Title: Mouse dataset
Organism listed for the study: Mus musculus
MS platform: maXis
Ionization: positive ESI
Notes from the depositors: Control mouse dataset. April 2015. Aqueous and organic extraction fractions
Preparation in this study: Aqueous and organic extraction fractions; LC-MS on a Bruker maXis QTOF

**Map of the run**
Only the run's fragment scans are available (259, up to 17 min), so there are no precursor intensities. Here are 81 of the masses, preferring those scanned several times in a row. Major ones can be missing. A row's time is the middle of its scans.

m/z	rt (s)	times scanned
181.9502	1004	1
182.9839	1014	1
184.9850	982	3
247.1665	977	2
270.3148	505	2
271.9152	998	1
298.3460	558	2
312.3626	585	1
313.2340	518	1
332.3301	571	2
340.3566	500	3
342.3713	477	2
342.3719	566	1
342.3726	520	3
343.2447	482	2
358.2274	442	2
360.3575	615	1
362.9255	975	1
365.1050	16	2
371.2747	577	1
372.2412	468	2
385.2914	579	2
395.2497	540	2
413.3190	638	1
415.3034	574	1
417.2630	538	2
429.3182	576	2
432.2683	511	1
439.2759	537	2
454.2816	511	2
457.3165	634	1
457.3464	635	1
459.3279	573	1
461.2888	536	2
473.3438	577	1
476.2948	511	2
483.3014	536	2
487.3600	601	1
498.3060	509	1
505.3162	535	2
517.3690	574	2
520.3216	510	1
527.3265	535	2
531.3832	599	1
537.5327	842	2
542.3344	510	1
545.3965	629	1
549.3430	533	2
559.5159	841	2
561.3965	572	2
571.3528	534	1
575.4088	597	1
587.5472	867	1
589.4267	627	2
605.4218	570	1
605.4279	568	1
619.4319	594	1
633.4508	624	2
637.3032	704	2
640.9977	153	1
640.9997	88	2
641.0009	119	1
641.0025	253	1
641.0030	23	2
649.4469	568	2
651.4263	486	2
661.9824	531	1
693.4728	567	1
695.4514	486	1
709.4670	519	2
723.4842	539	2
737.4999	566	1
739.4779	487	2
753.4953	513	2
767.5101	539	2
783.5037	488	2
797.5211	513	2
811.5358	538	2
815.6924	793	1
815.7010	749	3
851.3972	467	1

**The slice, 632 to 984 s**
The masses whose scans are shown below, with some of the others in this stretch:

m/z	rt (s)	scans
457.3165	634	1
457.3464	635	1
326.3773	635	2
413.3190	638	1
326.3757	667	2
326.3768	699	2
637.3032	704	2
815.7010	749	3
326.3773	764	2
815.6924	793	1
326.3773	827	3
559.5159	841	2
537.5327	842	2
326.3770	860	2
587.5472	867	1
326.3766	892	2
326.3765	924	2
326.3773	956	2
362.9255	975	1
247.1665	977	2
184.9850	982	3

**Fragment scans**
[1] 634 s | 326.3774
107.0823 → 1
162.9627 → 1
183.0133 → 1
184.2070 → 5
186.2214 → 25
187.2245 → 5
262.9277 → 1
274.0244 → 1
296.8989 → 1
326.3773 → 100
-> [M]+ of C22H48N; a weak lead is Didecyl-dimethylammonium, CCCCCCCCCC[N+](C)(C)CCCCCCCCCC or something close to it. (p = 0.56). Class: Organonitrogen compounds.
Annotated peaks:
- 186.2214 C12H28N+ (loss of C10H20)
- 326.3773 C22H48N+ precursor

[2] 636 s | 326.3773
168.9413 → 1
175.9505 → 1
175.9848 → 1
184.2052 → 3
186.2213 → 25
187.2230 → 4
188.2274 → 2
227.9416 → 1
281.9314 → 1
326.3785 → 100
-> [M]+ of C22H48N; a weak lead is Didecyl-dimethylammonium, CCCCCCCCCC[N+](C)(C)CCCCCCCCCC or something close to it. (p = 0.56). Class: Organonitrogen compounds.
Annotated peaks:
- 184.2052 C12H26N+ (loss of C10H22)
- 186.2213 C12H28N+ (loss of C10H20)
- 326.3785 C22H48N+ precursor

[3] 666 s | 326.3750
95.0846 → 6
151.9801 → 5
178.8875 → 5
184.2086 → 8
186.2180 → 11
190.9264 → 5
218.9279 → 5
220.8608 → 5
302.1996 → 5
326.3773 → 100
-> Ion formula probably C22H48N+. This scan alone may not settle the call.

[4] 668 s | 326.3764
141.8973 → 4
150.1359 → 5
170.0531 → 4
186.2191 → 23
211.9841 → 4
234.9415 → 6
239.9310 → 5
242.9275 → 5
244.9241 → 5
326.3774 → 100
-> Ion formula probably C22H48N+.

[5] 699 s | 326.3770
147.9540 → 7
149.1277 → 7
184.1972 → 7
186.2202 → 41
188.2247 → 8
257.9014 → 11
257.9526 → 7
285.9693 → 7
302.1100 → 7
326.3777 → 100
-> [M]+ of C22H48N; a weak lead is Didecyl-dimethylammonium, CCCCCCCCCC[N+](C)(C)CCCCCCCCCC or something close to it.

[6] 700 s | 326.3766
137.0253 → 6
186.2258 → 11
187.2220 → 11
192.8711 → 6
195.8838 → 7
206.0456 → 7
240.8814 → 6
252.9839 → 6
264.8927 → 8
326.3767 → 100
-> Ion formula probably C22H48N+.

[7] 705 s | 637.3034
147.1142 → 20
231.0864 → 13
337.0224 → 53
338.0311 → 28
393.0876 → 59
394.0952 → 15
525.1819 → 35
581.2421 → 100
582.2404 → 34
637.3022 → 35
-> Ion formula probably C23H46N6NaO13+. This scan alone may not settle the call.

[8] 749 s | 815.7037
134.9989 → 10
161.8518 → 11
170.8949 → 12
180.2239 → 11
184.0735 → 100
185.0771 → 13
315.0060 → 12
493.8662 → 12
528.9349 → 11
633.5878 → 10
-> Ion formula probably C47H96N2O6P+. This scan alone may not settle the call. (p = 0.78).
Annotated peaks:
- 184.0735 C5H15NO4P+

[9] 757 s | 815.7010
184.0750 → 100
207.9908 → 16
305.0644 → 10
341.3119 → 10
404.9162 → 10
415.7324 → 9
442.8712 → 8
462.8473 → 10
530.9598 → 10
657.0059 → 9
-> Likely the lipid SM 42:1;O2 (C47H95N2O6P, [M+H]+). (p = 0.74).
Annotated peaks:
- 184.0750 C12H10NO+

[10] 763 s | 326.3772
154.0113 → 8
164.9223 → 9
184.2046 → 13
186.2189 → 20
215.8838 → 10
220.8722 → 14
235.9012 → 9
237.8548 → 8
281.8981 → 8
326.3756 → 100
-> Ion formula probably C22H48N+.

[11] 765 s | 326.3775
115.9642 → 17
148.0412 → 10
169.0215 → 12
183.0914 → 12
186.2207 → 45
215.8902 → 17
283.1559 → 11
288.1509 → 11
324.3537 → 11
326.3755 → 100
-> [M]+ of C22H48N; a weak lead is Didecyl-dimethylammonium, CCCCCCCCCC[N+](C)(C)CCCCCCCCCC or something close to it.

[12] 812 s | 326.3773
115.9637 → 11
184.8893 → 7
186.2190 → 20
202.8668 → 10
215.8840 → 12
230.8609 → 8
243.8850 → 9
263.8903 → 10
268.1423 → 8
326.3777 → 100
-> Ion formula probably C22H48N+.

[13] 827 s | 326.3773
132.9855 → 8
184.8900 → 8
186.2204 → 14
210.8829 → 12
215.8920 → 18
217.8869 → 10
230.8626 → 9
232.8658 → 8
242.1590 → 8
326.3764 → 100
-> Ion formula probably C22H48N+.

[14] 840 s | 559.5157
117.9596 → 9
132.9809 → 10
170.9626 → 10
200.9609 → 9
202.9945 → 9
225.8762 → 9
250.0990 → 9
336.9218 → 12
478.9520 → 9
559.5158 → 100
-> Ion formula probably C34H68N2NaO2+. Another ion of the same compound would help confirm this.

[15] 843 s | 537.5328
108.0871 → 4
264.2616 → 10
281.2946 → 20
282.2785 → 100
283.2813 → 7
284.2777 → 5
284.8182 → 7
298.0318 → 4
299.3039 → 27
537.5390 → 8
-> Likely formula C34H68N2O2 ([M+H]+, ion C34H69N2O2+). (p = 0.81). Class: Fatty Acyls.
Annotated peaks:
- 281.2946 C18H37N2+
- 282.2785 C18H36NO+
- 299.3039 C18H39N2O+
- 537.5390 C34H69N2O2+ precursor
Ranked candidates for C34H68N2O2 [M+H]+:
- N-[2-(hexadecanoylamino)ethyl]hexadecanamide, CCCCCCCCCCCCCCCC(=O)NCCNC(=O)CCCCCCCCCCCCCCC (0.38)
- 2-hexyl-N-[2-(2-hexyldecanoylamino)ethyl]decanamide, CCCCCCCCC(CCCCCC)C(=O)NCCNC(=O)C(CCCCCC)CCCCCCCC (0.04)
- other (0.58)

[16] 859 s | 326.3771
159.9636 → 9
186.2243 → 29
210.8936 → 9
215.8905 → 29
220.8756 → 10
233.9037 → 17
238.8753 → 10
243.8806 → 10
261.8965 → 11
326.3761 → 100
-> Ion formula probably C22H48N+.

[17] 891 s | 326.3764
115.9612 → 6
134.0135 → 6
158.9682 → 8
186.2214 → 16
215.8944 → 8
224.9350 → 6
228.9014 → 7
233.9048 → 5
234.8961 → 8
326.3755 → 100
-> Ion formula probably C22H48N+.

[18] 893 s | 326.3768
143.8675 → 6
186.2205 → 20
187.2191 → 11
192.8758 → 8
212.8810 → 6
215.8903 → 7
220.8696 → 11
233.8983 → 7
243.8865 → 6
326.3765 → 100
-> Ion formula probably C22H48N+.

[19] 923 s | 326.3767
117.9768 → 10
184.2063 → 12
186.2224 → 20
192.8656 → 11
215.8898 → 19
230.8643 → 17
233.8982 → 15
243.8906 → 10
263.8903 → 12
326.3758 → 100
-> Ion formula probably C22H48N+.

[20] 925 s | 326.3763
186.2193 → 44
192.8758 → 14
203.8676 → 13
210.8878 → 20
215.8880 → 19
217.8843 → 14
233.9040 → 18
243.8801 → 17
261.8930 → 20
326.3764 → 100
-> Ion formula probably C22H48N+. Some main peaks are unassigned, so the spectrum may be mixed.

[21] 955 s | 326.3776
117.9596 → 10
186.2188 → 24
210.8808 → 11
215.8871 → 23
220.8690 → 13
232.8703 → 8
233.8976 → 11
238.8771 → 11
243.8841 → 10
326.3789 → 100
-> Ion formula probably C22H48N+. Some main peaks are unassigned, so the spectrum may be mixed.

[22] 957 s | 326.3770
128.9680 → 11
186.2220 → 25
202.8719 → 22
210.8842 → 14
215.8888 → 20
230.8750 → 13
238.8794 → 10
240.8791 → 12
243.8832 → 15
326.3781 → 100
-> Ion formula probably C22H48N+.

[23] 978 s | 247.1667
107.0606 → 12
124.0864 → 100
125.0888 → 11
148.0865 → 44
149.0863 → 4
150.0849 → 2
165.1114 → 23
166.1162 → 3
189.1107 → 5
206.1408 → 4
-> Ion formula probably C12H19N6+. This spectrum alone may not be enough to confirm it. (p = 0.76).
Annotated peaks:
- 107.0606 C6H7N2+ (loss of C6H12N4)
- 124.0864 C6H10N3+ (loss of C6H9N3)
- 148.0865 C8H10N3+ (loss of C4H9N3)

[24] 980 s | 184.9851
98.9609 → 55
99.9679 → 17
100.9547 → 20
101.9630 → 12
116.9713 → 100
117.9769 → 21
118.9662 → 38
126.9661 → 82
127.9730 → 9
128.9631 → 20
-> Reads as inorganic or metal-containing ion. (p = 0.80)

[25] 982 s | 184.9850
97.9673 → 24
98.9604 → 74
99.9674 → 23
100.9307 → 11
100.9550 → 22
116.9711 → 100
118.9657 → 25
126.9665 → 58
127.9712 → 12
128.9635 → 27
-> Reads as inorganic or metal-containing ion. This scan alone may not settle the call. (p = 0.78)

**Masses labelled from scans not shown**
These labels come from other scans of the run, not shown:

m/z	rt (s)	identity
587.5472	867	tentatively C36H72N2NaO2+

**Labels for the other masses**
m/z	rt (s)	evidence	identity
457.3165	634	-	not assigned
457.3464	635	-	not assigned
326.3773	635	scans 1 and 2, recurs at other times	tentatively Didecyl-dimethylammonium or an isomer, C22H48N [M]+, usually a lab contaminant (perhaps background, or a peak's tail)
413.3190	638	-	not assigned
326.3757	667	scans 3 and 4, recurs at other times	tentatively C22H48N+ (perhaps background, or a peak's tail)
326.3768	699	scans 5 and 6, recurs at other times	tentatively Didecyl-dimethylammonium or an isomer, C22H48N [M]+, usually a lab contaminant (perhaps background, or a peak's tail)
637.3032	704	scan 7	tentatively C23H46N6NaO13+
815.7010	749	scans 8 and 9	likely SM 42:1;O2, C47H95N2O6P [M+H]+
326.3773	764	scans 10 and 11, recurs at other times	tentatively Didecyl-dimethylammonium or an isomer, C22H48N [M]+, usually a lab contaminant (perhaps background, or a peak's tail)
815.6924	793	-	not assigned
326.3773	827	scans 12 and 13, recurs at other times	tentatively C22H48N+ (perhaps background, or a peak's tail)
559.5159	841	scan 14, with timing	probably [M+Na]+ of the molecule that gives 537.5327 (C34H68N2O2)
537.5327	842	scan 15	probably C34H68N2O2 [M+H]+
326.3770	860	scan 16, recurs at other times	tentatively C22H48N+ (perhaps background, or a peak's tail)
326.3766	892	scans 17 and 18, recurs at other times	tentatively C22H48N+ (perhaps background, or a peak's tail)
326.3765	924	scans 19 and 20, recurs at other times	tentatively C22H48N+ (perhaps background, or a peak's tail)
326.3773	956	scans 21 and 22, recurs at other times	tentatively C22H48N+ (the spectrum may be mixed) (perhaps background, or a peak's tail)
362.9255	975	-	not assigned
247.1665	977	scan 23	tentatively C12H19N6+
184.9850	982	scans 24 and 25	probably an inorganic or metal-containing ion

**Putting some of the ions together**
- At 842 s, 2 masses probably come from one molecule, C34H68N2O2: 537.5327 [M+H]+ and 559.5159 [M+Na]+.